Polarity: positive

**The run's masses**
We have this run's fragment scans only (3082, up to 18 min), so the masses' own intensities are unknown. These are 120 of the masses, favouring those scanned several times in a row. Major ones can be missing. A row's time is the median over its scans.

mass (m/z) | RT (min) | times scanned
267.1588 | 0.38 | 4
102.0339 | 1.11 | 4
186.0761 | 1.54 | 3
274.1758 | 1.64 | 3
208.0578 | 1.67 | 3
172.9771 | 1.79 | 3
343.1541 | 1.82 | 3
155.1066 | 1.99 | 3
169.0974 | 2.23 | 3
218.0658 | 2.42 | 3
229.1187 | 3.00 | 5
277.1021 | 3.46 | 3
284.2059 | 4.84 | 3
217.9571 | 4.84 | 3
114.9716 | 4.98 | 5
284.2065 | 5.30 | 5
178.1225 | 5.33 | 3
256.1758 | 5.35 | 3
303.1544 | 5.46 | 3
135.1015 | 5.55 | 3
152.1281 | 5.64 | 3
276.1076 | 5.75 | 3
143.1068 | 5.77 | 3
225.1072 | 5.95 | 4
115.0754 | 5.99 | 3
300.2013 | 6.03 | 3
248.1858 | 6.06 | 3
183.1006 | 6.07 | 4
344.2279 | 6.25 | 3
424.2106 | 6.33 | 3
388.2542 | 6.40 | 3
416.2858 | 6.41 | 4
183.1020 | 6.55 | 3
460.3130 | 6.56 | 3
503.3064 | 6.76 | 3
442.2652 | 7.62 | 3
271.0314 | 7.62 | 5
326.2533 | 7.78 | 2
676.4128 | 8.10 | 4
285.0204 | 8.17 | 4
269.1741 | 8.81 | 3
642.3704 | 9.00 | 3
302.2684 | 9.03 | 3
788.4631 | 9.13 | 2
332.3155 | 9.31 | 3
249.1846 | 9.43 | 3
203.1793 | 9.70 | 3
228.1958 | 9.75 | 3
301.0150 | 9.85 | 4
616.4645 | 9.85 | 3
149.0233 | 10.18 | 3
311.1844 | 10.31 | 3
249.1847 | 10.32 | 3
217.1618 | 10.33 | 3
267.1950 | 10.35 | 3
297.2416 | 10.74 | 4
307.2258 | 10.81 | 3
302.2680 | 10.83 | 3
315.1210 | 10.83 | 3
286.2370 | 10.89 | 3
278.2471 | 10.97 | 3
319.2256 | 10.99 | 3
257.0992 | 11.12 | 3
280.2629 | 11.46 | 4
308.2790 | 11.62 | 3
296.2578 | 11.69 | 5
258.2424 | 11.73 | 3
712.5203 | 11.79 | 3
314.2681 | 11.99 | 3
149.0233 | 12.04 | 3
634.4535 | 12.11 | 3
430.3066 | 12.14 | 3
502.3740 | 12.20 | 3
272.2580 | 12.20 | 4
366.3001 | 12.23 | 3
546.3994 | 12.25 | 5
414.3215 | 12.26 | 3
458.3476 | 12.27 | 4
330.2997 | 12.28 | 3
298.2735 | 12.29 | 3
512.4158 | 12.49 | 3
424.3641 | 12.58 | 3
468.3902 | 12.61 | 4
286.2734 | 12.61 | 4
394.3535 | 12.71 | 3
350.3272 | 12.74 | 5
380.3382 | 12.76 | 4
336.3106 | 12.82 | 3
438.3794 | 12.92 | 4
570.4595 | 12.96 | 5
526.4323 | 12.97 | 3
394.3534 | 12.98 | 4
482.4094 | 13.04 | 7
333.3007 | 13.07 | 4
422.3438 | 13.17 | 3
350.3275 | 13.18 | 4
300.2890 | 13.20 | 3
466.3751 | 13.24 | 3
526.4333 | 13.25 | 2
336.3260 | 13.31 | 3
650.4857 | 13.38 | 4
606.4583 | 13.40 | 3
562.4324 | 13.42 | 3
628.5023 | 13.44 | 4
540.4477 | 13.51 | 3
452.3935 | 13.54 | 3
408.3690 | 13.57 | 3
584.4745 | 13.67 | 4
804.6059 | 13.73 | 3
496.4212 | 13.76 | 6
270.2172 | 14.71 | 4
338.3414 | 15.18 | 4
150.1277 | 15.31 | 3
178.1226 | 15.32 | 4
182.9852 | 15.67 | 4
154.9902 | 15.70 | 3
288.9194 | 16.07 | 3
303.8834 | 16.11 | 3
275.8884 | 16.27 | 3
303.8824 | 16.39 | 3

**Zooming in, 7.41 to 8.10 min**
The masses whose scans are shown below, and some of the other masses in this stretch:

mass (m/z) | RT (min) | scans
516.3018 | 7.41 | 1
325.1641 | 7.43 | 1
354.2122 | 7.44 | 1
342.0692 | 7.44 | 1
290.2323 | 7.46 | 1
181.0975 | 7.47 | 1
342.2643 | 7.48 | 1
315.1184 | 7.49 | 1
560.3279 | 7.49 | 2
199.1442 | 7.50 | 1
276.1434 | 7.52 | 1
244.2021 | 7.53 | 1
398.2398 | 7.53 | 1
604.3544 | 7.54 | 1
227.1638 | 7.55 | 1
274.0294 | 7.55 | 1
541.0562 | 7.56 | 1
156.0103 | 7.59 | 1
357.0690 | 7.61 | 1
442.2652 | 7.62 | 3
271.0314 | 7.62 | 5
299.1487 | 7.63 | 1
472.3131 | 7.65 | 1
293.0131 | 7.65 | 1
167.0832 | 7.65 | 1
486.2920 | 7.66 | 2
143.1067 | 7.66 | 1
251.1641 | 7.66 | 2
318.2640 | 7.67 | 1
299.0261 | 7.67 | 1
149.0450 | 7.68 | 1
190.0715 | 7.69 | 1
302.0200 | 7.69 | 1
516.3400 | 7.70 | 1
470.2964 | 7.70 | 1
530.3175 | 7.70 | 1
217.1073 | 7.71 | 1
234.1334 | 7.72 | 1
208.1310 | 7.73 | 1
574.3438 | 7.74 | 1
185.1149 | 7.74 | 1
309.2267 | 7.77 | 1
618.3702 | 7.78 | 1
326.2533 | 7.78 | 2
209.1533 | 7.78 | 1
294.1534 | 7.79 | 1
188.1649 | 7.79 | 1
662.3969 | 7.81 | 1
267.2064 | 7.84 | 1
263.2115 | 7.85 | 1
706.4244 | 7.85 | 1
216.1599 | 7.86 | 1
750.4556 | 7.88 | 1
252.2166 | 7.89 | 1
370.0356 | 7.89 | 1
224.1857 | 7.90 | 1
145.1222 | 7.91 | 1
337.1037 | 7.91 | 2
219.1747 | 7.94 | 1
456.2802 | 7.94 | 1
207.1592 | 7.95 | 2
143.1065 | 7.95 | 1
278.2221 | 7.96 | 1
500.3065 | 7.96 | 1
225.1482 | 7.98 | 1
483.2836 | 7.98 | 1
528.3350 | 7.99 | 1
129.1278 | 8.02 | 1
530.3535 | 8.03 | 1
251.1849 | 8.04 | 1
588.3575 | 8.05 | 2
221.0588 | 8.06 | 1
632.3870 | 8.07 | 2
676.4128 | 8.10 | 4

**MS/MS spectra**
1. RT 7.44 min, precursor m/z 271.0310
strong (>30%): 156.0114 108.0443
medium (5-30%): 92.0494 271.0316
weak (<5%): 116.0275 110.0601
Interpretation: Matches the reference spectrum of sulfamethizole. Formula C9H10N4O2S2, ion [M+H]+, structure c1(S(=O)(=O)Nc2nnc(C)s2)ccc(N)cc1. (Benzenoids > Benzene and substituted derivatives).
Fragment ions:
92.0494: C6H6N+ (piece *c1ccc(N)cc1)
108.0443: C6H6NO+
110.0601: C6H8NO+
116.0275: C3H6N3S+
156.0114: C6H6NO2S+ (piece *S(=O)(=O)c1ccc(N)cc1)
271.0316: C9H11N4O2S2+ precursor

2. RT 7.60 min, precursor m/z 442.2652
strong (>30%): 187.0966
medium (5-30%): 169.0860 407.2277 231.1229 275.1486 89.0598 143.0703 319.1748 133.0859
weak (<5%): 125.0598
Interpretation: C19H40NO10+; most likely C19H36O10 as [M+NH4]+. No structure assigned.
Ranked candidates for C19H36O10 [M+NH4]+:
16% O=C(O)CCCCCC(=O)OCCOCCOCCOCCOCCOCCO (in silico)
84% something else
Fragment ions:
89.0598: C4H9O2+
125.0598: C7H9O2+
133.0859: C6H13O3+
143.0703: C7H11O3+
169.0860: C9H13O3+
187.0966: C9H15O4+
231.1229: C11H19O5+
407.2277: C19H35O9+

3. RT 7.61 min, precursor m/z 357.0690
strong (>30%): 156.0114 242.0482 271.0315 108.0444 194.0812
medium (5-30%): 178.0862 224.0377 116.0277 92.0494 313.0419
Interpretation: C13H17N4O4S2+; most likely C13H16N4O4S2 as [M+H]+. No structure assigned. Class: Benzene and substituted derivatives.
Ranked candidates for C13H16N4O4S2 [M+H]+:
13% CCOC(=O)Nc1ccc(S(=O)(=O)Nc2nnc(CC)s2)cc1
5% CC(=O)Nc1ccc(S(=O)(=O)Nc2nnc(C(C)(C)O)s2)cc1 (in silico)
4% CCOc1ccc(NC(C)=O)cc1S(=O)(=O)Nc1nnc(C)s1
78% something else
Fragment ions:
92.0494: C6H6N+
108.0444: C6H6NO+
116.0277: C3H6N3S+
156.0114: C6H6NO2S+
178.0862: C10H12NO2+
194.0812: C10H12NO3+
224.0377: C10H10NO3S+
242.0482: C10H12NO4S+
271.0315: C9H11N4O2S2+
313.0419: C11H13N4O3S2+

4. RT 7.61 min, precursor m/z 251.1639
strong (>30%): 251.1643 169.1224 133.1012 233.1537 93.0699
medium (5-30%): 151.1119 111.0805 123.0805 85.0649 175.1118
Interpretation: The ion is C15H23O3+.
Fragment ions:
85.0649: C5H9O+
93.0699: C7H9+
111.0805: C7H11O+
123.0805: C8H11O+
133.1012: C10H13+
151.1119: C10H15O+
169.1224: C10H17O2+
175.1118: C12H15O+
233.1537: C15H21O2+
251.1643: C15H23O3+ precursor

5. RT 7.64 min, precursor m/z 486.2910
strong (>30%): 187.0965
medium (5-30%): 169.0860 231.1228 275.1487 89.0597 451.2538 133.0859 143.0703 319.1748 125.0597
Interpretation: C21H44NO11+; most likely C21H40O11 as [M+NH4]+. No structure assigned.
Ranked candidates for C21H40O11 [M+NH4]+:
16% O=C(O)CCCCCC(=O)OCCOCCOCCOCCOCCOCCOCCO (in silico)
84% something else
Fragment ions:
89.0597: C4H9O2+
125.0597: C7H9O2+
133.0859: C6H13O3+
143.0703: C7H11O3+
169.0860: C9H13O3+
187.0965: C9H15O4+
231.1228: C11H19O5+
451.2538: C21H39O10+

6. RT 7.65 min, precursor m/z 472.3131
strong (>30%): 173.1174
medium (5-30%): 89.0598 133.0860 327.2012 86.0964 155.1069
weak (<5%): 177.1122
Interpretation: Tentative composition C21H46NO10+.
Fragment ions:
86.0964: C5H12N+
89.0598: C4H9O2+
133.0860: C6H13O3+
155.1069: C9H15O2+
173.1174: C9H17O3+
327.2012: C14H31O8+

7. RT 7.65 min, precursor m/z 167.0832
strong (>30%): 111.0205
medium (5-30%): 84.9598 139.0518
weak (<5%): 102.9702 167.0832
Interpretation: C6H16O3P+; most likely C6H15O3P as [M+H]+. No structure assigned.
Ranked candidates for C6H15O3P [M+H]+:
43% 1-[ethoxy(ethyl)phosphoryl]oxyethane, CCOP(=O)(CC)OCC
10% Triethylphosphite, CCOP(OCC)OCC
3% 2-diethoxyphosphanylethanol, CCOP(CCO)OCC
44% something else
Fragment ions:
111.0205: C2H8O3P+
139.0518: C4H12O3P+
167.0832: C6H16O3P+ precursor

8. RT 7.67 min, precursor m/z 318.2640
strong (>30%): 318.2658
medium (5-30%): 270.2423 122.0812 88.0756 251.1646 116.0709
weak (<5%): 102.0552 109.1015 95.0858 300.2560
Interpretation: Tentative composition C17H36NO4+.
Fragment ions:
88.0756: C4H10NO+
95.0858: C7H11+
102.0552: C4H8NO2+
109.1015: C8H13+
116.0709: C5H10NO2+
122.0812: C4H12NO3+
270.2423: C16H32NO2+
318.2658: C17H36NO4+ precursor

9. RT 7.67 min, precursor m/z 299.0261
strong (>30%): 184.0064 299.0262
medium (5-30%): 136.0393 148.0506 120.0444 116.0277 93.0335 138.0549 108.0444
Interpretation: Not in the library, but it fragments like sulfamethizole (Cc1nnc(NS(=O)(=O)c2ccc(N)cc2)s1) offset by +27.9949 = +CO. (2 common, 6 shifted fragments) Formula C10H10N4O3S2, [M+H]+. Treat the relationship as a lead only.
Fragment ions:
93.0335: C6H5O+
108.0444: C6H6NO+
116.0277: C3H6N3S+
120.0444: C7H6NO+
136.0393: C7H6NO2+
138.0549: C7H8NO2+
148.0506: C7H6N3O+
184.0064: C7H6NO3S+
299.0262: C10H11N4O3S2+ precursor

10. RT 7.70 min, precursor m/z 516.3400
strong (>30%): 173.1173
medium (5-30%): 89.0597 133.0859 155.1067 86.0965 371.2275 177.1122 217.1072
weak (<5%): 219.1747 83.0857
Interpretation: C23H50NO11+; most likely C23H46O11 as [M+NH4]+. No structure assigned.
Fragment ions:
89.0597: C4H9O2+
133.0859: C6H13O3+
155.1067: C9H15O2+
173.1173: C9H17O3+
177.1122: C8H17O4+
217.1072: C10H17O5+
371.2275: C16H35O9+

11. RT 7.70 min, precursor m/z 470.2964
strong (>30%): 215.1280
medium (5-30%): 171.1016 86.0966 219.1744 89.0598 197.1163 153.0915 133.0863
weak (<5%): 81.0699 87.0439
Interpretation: Formula candidates: C21H44NO10+, score 0.55. Under C21H44NO10+: fragment formulas: 219.1744 C15H23O+, 215.1280 C11H19O4+, 197.1163 C11H17O3+, 171.1016 C9H15O3+, 153.0915 C9H13O2+, 133.0863 C6H13O3+, 89.0598 C4H9O2+.

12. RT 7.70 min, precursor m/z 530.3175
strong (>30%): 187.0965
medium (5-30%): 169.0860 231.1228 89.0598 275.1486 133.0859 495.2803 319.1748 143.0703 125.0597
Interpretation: C23H48NO12+; most likely C23H44O12 as [M+NH4]+. No structure assigned.
Ranked candidates for C23H44O12 [M+NH4]+:
16% O=C(O)CCCCCC(=O)OCCOCCOCCOCCOCCOCCOCCOCCO (in silico)
84% something else
Fragment ions:
89.0598: C4H9O2+
125.0597: C7H9O2+
133.0859: C6H13O3+
143.0703: C7H11O3+
169.0860: C9H13O3+
187.0965: C9H15O4+
231.1228: C11H19O5+
275.1486: C13H23O6+
495.2803: C23H43O11+

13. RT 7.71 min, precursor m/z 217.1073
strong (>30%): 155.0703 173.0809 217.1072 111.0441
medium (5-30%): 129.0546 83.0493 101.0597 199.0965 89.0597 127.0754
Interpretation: The ion is C10H17O5+.
Fragment ions:
83.0493: C5H7O+
89.0597: C4H9O2+
101.0597: C5H9O2+
111.0441: C6H7O2+
127.0754: C7H11O2+
129.0546: C6H9O3+
155.0703: C8H11O3+
173.0809: C8H13O4+
199.0965: C10H15O4+
217.1072: C10H17O5+ precursor

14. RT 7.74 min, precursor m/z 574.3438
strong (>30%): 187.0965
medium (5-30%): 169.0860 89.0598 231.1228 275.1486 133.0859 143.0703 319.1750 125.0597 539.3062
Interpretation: C25H52NO13+; most likely C25H48O13 as [M+NH4]+. No structure assigned.
Ranked candidates for C25H48O13 [M+NH4]+:
19% O=C(O)CCCCCC(=O)OCCOCCOCCOCCOCCOCCOCCOCCOCCO (in silico)
81% something else
Fragment ions:
89.0598: C4H9O2+
125.0597: C7H9O2+
133.0859: C6H13O3+
143.0703: C7H11O3+
169.0860: C9H13O3+
187.0965: C9H15O4+
231.1228: C11H19O5+
275.1486: C13H23O6+
539.3062: C25H47O12+

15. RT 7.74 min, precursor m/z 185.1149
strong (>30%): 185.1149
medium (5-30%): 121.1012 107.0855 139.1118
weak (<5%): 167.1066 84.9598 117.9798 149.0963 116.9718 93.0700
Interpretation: Likely inorganic or metal-containing ion. A better scan would help confirm this.

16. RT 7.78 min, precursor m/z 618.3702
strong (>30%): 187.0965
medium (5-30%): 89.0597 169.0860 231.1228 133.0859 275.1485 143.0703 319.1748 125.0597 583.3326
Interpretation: C27H56NO14+; most likely C27H52O14 as [M+NH4]+. No structure assigned.
Ranked candidates for C27H52O14 [M+NH4]+:
16% O=C(O)CCCCCC(=O)OCCOCCOCCOCCOCCOCCOCCOCCOCCOCCO (in silico)
84% something else
Fragment ions:
89.0597: C4H9O2+
125.0597: C7H9O2+
133.0859: C6H13O3+
143.0703: C7H11O3+
169.0860: C9H13O3+
187.0965: C9H15O4+
231.1228: C11H19O5+
275.1485: C13H23O6+
319.1748: C15H27O7+
583.3326: C27H51O13+

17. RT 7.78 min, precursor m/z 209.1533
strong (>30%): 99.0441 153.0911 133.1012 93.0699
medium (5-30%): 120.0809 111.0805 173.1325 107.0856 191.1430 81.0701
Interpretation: The ion is best explained as C13H21O2+.
Fragment ions:
81.0701: C6H9+
93.0699: C7H9+
99.0441: C5H7O2+
107.0856: C8H11+
111.0805: C7H11O+
133.1012: C10H13+
153.0911: C9H13O2+
173.1325: C13H17+
191.1430: C13H19O+

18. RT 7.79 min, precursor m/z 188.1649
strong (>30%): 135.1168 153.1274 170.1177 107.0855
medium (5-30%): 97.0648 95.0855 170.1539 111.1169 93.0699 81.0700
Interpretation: C10H22NO2+; most likely C10H21NO2 as [M+H]+. No structure assigned.
Fragment ions:
81.0700: C6H9+
93.0699: C7H9+
95.0855: C7H11+
97.0648: C6H9O+
107.0855: C8H11+
111.1169: C8H15+
135.1168: C10H15+
153.1274: C10H17O+
170.1539: C10H20NO+

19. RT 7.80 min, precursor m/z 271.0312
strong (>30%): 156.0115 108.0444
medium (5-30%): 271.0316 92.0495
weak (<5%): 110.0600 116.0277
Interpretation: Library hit: sulfamethizole; C9H10N4O2S2; [M+H]+; Cc1nnc(NS(=O)(=O)c2ccc(N)cc2)s1. Compound class: Benzene and substituted derivatives.
Fragment ions:
92.0495: C6H6N+ (piece *c1ccc(N)cc1)
108.0444: C6H6NO+
110.0600: C6H8NO+
116.0277: C3H6N3S+
156.0115: C6H6NO2S+ (piece *S(=O)(=O)c1ccc(N)cc1)
271.0316: C9H11N4O2S2+ precursor

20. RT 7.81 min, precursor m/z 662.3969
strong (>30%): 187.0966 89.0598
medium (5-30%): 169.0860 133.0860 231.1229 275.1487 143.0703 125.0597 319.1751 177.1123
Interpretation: C29H60NO15+; most likely C29H56O15 as [M+NH4]+. No structure assigned.
Ranked candidates for C29H56O15 [M+NH4]+:
6% O=C(O)CCCCCC(=O)OCCOCCOCCOCCOCCOCCOCCOCCOCCOCCOCCO (in silico)
4% O=C(CCCCCC(=O)OCCOCCOCCOCCOCCOCCO)OCCOCCOCCOCCOCCO (in silico)
90% something else
Fragment ions:
89.0598: C4H9O2+
125.0597: C7H9O2+
133.0860: C6H13O3+
143.0703: C7H11O3+
169.0860: C9H13O3+
177.1123: C8H17O4+
187.0966: C9H15O4+
231.1229: C11H19O5+
275.1487: C13H23O6+
319.1751: C15H27O7+

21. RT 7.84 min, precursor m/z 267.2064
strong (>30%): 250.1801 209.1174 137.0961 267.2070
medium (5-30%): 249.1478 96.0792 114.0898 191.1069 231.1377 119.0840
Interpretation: The ion is C15H27N2O2+. A better scan would help confirm this.
Fragment ions:
137.0961: C9H13O+
250.1801: C15H24NO2+
267.2070: C15H27N2O2+ precursor

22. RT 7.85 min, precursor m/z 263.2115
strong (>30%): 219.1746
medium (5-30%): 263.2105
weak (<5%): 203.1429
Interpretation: Tentative composition C16H27N2O+. Class: Benzene and substituted derivatives.
Fragment ions:
219.1746: C15H23O+
263.2105: C16H27N2O+ precursor

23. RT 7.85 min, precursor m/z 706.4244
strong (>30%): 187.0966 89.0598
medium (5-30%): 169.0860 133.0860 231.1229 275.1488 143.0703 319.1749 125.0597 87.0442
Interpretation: C31H64NO16+; most likely C31H60O16 as [M+NH4]+. No structure assigned.
Ranked candidates for C31H60O16 [M+NH4]+:
12% O=C(O)CCCCCC(=O)OCCOCCOCCOCCOCCOCCOCCOCCOCCOCCOCCOCCO (in silico)
4% O=C(CCCCCC(=O)OCCOCCOCCOCCOCCOCCO)OCCOCCOCCOCCOCCOCCO (in silico)
84% something else
Fragment ions:
87.0442: C4H7O2+
89.0598: C4H9O2+
125.0597: C7H9O2+
133.0860: C6H13O3+
143.0703: C7H11O3+
169.0860: C9H13O3+
187.0966: C9H15O4+
231.1229: C11H19O5+
275.1488: C13H23O6+
319.1749: C15H27O7+

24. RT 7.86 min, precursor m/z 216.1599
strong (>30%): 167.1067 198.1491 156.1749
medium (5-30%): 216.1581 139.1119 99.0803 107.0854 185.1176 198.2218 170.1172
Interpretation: The ion is C11H22NO3+.
Fragment ions:
99.0803: C6H11O+
107.0854: C8H11+
139.1119: C9H15O+
167.1067: C10H15O2+
170.1172: C9H16NO2+
185.1176: C10H17O3+
198.1491: C11H20NO2+
216.1581: C11H22NO3+ precursor

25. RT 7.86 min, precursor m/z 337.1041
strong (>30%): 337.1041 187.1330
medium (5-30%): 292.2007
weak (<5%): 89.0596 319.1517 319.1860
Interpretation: Formula candidates: C13H22O8P+, score 0.24. By mass alone: 89.0596 C4H9O2+.

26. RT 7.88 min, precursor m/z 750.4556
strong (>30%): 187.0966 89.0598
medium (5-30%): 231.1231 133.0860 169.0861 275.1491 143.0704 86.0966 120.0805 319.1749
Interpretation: Formula candidates: C37H69NO12P+, score 0.42; C44H64NO9+, score 0.17. By mass alone: 143.0704 C7H11O3+, 120.0805 C8H10N+, 89.0598 C4H9O2+, 86.0966 C5H12N+. Often a marker: 89.0598 (polyethylene glycol unit); isomers are possible.

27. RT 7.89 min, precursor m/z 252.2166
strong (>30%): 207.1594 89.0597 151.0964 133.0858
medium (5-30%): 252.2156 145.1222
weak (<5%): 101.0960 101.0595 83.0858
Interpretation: C12H30NO4+; most likely C12H26O4 as [M+NH4]+. No structure assigned. Class: Organooxygen compounds.
Fragment ions:
89.0597: C4H9O2+
101.0960: C6H13O+
133.0858: C6H13O3+
151.0964: C6H15O4+
207.1594: C10H23O4+
252.2156: C12H30NO4+ precursor

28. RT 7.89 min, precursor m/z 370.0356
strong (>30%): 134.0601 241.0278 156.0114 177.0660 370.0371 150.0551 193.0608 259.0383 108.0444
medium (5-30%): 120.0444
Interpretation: Unassigned.

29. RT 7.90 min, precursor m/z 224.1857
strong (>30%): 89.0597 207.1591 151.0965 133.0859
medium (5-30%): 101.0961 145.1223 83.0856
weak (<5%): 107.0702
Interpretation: C10H22O4, seen as [M+NH4]+; assigned to Triethylene glycol monobutyl ether, CCCCOCCOCCOCCO. Class: Organooxygen compounds.
Ranked candidates for C10H22O4 [M+NH4]+:
96% Triethylene glycol monobutyl ether, CCCCOCCOCCOCCO
4% something else
Fragment ions:
83.0856: C6H11+
89.0597: C4H9O2+ (piece *CCOCCO)
101.0961: C6H13O+ (piece *CCOCCCC)
145.1223: C8H17O2+ (piece *CCOCCOCCCC)
151.0965: C6H15O4+ (piece *OCCOCCOCCO)
207.1591: C10H23O4+

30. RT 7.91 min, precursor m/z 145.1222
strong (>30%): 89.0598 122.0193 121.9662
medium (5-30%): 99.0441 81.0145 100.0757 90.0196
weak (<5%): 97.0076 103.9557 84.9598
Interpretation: The ion is C8H17O2+. Class: Fatty Acyls. Possibly formed in the source.

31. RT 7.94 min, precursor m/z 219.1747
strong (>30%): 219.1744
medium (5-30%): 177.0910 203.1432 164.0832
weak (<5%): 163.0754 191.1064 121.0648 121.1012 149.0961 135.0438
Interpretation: The ion is C15H23O+.

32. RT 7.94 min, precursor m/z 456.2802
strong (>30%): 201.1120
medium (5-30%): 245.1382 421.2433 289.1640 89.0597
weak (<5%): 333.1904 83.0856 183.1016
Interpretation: C20H42NO10+; most likely C20H38O10 as [M+NH4]+. No structure assigned.
Ranked candidates for C20H38O10 [M+NH4]+:
18% O=C(O)CCCCCCC(=O)OCCOCCOCCOCCOCCOCCO (in silico)
82% something else
Fragment ions:
83.0856: C6H11+
89.0597: C4H9O2+
183.1016: C10H15O3+
201.1120: C10H17O4+
245.1382: C12H21O5+
421.2433: C20H37O9+

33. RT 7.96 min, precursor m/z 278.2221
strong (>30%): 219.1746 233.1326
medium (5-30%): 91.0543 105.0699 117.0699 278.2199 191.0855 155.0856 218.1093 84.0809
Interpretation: By mass alone: 117.0699 C9H9+, 105.0699 C8H9+, 91.0543 C7H7+, 84.0809 C5H10N+. Often a marker: 91.0543 (benzyl or tropylium); isomers are possible.

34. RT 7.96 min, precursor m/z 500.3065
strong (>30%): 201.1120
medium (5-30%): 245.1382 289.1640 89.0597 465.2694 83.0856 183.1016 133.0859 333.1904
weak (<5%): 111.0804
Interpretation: C22H46NO11+; most likely C22H42O11 as [M+NH4]+. No structure assigned.
Fragment ions:
83.0856: C6H11+
89.0597: C4H9O2+
133.0859: C6H13O3+
183.1016: C10H15O3+
201.1120: C10H17O4+
245.1382: C12H21O5+
465.2694: C22H41O10+

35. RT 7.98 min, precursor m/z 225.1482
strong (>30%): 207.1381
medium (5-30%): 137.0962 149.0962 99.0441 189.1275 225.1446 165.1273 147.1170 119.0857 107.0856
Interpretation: C13H21O3+; most likely C13H20O3 as [M+H]+. No structure assigned.
Fragment ions:
99.0441: C5H7O2+
107.0856: C8H11+
119.0857: C9H11+
137.0962: C9H13O+
147.1170: C11H15+
149.0962: C10H13O+
165.1273: C11H17O+
189.1275: C13H17O+
207.1381: C13H19O2+

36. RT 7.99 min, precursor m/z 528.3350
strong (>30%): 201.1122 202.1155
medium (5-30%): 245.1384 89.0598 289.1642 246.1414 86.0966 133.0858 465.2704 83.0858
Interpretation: C24H50NO11+; most likely C24H46O11 as [M+NH4]+. No structure assigned.
Fragment ions:
83.0858: C6H11+
89.0598: C4H9O2+
133.0858: C6H13O3+
201.1122: C10H17O4+
245.1384: C12H21O5+
246.1414: C19H18+•
289.1642: C14H25O6+
465.2704: C22H41O10+

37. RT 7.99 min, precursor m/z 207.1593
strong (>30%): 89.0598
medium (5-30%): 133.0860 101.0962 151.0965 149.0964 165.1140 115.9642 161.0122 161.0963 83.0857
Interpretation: Elutes with scan 29, and the two masses fit one molecule, C10H22O4, as [M+NH4]+ there and [M+H]+ here. C10H22O4, seen as [M+H]+; assigned to Triethylene glycol monobutyl ether, CCCCOCCOCCOCCO. Class: Organooxygen compounds.
Ranked candidates for C10H22O4 [M+H]+:
94% Triethylene glycol monobutyl ether, CCCCOCCOCCOCCO
6% something else
Fragment ions:
83.0857: C6H11+
89.0598: C4H9O2+ (piece *CCOCCO)
101.0962: C6H13O+ (piece *CCOCCCC)
133.0860: C6H13O3+ (piece *CCOCCOCCO)
151.0965: C6H15O4+ (piece *OCCOCCOCCO)

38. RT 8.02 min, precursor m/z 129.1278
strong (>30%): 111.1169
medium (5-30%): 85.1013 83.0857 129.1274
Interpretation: C8H17O+; most likely C8H16O as [M+H]+. No structure assigned.
Fragment ions:
83.0857: C6H11+
85.1013: C6H13+
111.1169: C8H15+
129.1274: C8H17O+ precursor

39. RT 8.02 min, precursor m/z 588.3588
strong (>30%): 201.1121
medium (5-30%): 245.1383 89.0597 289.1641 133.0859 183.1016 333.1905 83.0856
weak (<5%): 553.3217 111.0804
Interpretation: C26H54NO13+; most likely C26H50O13 as [M+NH4]+. No structure assigned. Class: Fatty Acyls.
Ranked candidates for C26H50O13 [M+NH4]+:
19% O=C(CCCCCCC(=O)OCCOCCOCCOCCOCCO)OCCOCCOCCOCCO (in silico)
81% something else
Fragment ions:
83.0856: C6H11+
89.0597: C4H9O2+
133.0859: C6H13O3+
183.1016: C10H15O3+
201.1121: C10H17O4+
245.1383: C12H21O5+
289.1641: C14H25O6+
553.3217: C26H49O12+

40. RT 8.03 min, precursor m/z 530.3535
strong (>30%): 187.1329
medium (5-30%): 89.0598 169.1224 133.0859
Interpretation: C24H52NO11+; most likely C24H48O11 as [M+NH4]+. No structure assigned. Class: Fatty Acyls.
Ranked candidates for C24H48O11 [M+NH4]+:
20% O=C(CCCCCCCO)OCCOCCOCCOCCOCCOCCOCCOCCO (in silico)
80% something else
Fragment ions:
89.0598: C4H9O2+
133.0859: C6H13O3+
169.1224: C10H17O2+
187.1329: C10H19O3+

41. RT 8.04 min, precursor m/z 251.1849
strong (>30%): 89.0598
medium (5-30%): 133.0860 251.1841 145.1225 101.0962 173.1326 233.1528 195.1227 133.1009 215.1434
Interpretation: Tentative: Tetraethyleneglycol monobutyl ether (C12H26O5, [M+H]+), CCCCOCCOCCOCCOCCO, or a close isomer.
Fragment ions:
89.0598: C4H9O2+
101.0962: C6H13O+
133.0860: C6H13O3+
145.1225: C8H17O2+
195.1227: C8H19O5+
251.1841: C12H27O5+ precursor

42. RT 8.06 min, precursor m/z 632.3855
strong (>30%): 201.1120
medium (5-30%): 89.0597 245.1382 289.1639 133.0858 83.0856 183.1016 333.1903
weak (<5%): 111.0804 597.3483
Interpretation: C28H58NO14+; most likely C28H54O14 as [M+NH4]+. No structure assigned.
Ranked candidates for C28H54O14 [M+NH4]+:
13% O=C(CCCCCCC(=O)OCCOCCOCCOCCOCCO)OCCOCCOCCOCCOCCO (in silico)
6% O=C(O)CCCCCCC(=O)OCCOCCOCCOCCOCCOCCOCCOCCOCCOCCO (in silico)
81% something else
Fragment ions:
83.0856: C6H11+
89.0597: C4H9O2+
133.0858: C6H13O3+
183.1016: C10H15O3+
201.1120: C10H17O4+
245.1382: C12H21O5+
289.1639: C14H25O6+
333.1903: C16H29O7+

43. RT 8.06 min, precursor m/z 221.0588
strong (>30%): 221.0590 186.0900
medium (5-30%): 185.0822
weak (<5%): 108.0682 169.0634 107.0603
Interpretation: C10H10ClN4+; most likely C10H9ClN4 as [M+H]+. No structure assigned.
Ranked candidates for C10H9ClN4 [M+H]+:
15% 4-N-(6-chloropyridazin-3-yl)benzene-1,4-diamine, Nc1ccc(Nc2ccc(Cl)nn2)cc1
4% 4-N-(5-chloropyrimidin-2-yl)benzene-1,4-diamine, Nc1ccc(Nc2ncc(Cl)cn2)cc1
3% Nc1ccc(Nc2nccc(Cl)n2)cc1 (in silico)
78% something else
Fragment ions:
108.0682: C6H8N2+•
185.0822: C10H9N4+
186.0900: C10H10N4+•
221.0590: C10H10ClN4+ precursor

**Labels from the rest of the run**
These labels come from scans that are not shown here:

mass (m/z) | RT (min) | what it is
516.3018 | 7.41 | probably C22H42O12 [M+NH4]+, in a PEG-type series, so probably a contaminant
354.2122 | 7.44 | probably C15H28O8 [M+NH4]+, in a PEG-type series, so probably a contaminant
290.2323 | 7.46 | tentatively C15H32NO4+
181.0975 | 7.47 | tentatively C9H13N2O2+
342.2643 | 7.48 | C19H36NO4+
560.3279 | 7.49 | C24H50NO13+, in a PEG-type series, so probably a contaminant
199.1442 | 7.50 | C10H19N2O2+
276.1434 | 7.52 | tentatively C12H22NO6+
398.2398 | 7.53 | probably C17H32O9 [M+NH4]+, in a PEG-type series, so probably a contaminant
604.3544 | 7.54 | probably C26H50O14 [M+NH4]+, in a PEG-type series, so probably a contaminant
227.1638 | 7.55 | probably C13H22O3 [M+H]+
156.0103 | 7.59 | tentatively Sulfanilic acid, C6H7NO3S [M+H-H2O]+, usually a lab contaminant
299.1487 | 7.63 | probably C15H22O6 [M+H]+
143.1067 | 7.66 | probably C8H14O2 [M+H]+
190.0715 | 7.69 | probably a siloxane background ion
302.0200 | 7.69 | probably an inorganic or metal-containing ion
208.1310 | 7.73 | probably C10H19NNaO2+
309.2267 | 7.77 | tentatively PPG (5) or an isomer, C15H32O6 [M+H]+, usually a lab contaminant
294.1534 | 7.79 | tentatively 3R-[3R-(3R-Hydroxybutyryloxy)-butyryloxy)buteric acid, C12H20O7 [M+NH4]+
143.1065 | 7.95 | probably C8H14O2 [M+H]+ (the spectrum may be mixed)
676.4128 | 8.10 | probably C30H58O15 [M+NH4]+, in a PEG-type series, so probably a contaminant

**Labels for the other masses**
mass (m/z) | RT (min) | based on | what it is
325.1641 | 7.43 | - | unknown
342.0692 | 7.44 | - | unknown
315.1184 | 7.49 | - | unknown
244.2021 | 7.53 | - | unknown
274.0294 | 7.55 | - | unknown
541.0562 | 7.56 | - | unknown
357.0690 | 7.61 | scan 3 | probably C13H16N4O4S2 [M+H]+
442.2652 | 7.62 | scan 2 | probably C19H36O10 [M+NH4]+, in a PEG-type series, so probably a contaminant
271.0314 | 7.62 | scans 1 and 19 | putatively sulfamethizole, C9H10N4O2S2 [M+H]+, often an added standard
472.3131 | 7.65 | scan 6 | tentatively C21H46NO10+
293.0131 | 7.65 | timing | probably [M+Na]+ of the molecule that gives 271.0314 (putatively sulfamethizole), often an added standard
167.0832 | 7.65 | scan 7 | probably C6H15O3P [M+H]+
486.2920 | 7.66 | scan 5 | probably C21H40O11 [M+NH4]+, in a PEG-type series, so probably a contaminant
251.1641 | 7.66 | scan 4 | C15H23O3+
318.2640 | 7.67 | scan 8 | tentatively C17H36NO4+
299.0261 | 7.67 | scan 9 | probably C10H10N4O3S2 [M+H]+
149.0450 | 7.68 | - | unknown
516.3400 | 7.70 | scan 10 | probably C23H46O11 [M+NH4]+
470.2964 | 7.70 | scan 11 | unknown
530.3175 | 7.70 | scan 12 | probably C23H44O12 [M+NH4]+, in a PEG-type series, so probably a contaminant
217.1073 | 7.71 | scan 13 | C10H17O5+
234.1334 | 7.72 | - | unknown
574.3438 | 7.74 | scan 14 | probably C25H48O13 [M+NH4]+, in a PEG-type series, so probably a contaminant
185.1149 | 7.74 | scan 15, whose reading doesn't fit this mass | unknown
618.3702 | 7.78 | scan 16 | probably C27H52O14 [M+NH4]+, in a PEG-type series, so probably a contaminant
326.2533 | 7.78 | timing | probably [M+NH4]+ of the molecule that gives 309.2267 (tentatively PPG (5) or an isomer), usually a lab contaminant
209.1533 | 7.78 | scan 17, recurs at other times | C13H21O2+ (perhaps background, or a peak's tail)
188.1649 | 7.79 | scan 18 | probably C10H21NO2 [M+H]+
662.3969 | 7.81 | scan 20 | probably C29H56O15 [M+NH4]+, in a PEG-type series, so probably a contaminant
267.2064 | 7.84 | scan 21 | probably C15H27N2O2+
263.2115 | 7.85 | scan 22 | tentatively C16H27N2O+
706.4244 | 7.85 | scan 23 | probably C31H60O16 [M+NH4]+, in a PEG-type series, so probably a contaminant
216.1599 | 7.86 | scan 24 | C11H22NO3+
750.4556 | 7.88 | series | probably a PEG-type polymer or detergent, one of a series with steps of C2H4O
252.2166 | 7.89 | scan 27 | probably C12H26O4 [M+NH4]+
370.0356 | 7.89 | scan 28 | unknown
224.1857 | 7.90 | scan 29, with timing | probably [M+NH4]+ of the molecule that gives 207.1592 (Triethylene glycol monobutyl ether), usually a lab contaminant
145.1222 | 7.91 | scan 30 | C8H17O2+
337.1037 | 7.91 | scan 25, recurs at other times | unknown (perhaps background, or a peak's tail)
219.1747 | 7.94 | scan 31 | probably C15H23O+
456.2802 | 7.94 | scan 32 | probably C20H38O10 [M+NH4]+, in a PEG-type series, so probably a contaminant
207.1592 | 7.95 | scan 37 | Triethylene glycol monobutyl ether, C10H22O4 [M+H]+, usually a lab contaminant
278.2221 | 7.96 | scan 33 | unknown
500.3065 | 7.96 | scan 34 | probably C22H42O11 [M+NH4]+, in a PEG-type series, so probably a contaminant
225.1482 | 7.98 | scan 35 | probably C13H20O3 [M+H]+
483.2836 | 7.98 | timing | probably [M+H]+ of the molecule that gives 500.3065 (C22H42O11), in a PEG-type series, so probably a contaminant
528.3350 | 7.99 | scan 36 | probably C24H46O11 [M+NH4]+
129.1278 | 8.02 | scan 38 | probably C8H16O [M+H]+
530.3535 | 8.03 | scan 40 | probably C24H48O11 [M+NH4]+
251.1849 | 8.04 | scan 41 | tentatively Tetraethyleneglycol monobutyl ether or an isomer, C12H26O5 [M+H]+, usually a lab contaminant
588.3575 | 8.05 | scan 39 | probably C26H50O13 [M+NH4]+, in a PEG-type series, so probably a contaminant
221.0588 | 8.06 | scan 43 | probably C10H9ClN4 [M+H]+
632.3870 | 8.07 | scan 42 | probably C28H54O14 [M+NH4]+, in a PEG-type series, so probably a contaminant

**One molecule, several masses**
- At 7.62 min, 2 masses probably come from one molecule, putatively sulfamethizole (C9H10N4O2S2), often an added standard: 271.0314 [M+H]+ and 293.0131 [M+Na]+.
- At 7.77 min, 2 masses probably come from one molecule, tentatively PPG (5) or an isomer (C15H32O6), usually a lab contaminant: 309.2267 [M+H]+ and 326.2533 [M+NH4]+.
- At 7.95 min, 2 masses probably come from one molecule, Triethylene glycol monobutyl ether (C10H22O4), usually a lab contaminant: 207.1592 [M+H]+ and 224.1857 [M+NH4]+.
- At 7.96 min, 2 masses probably come from one molecule, C22H42O11, in a PEG-type series, so probably a contaminant: 500.3065 [M+NH4]+ and 483.2836 [M+H]+.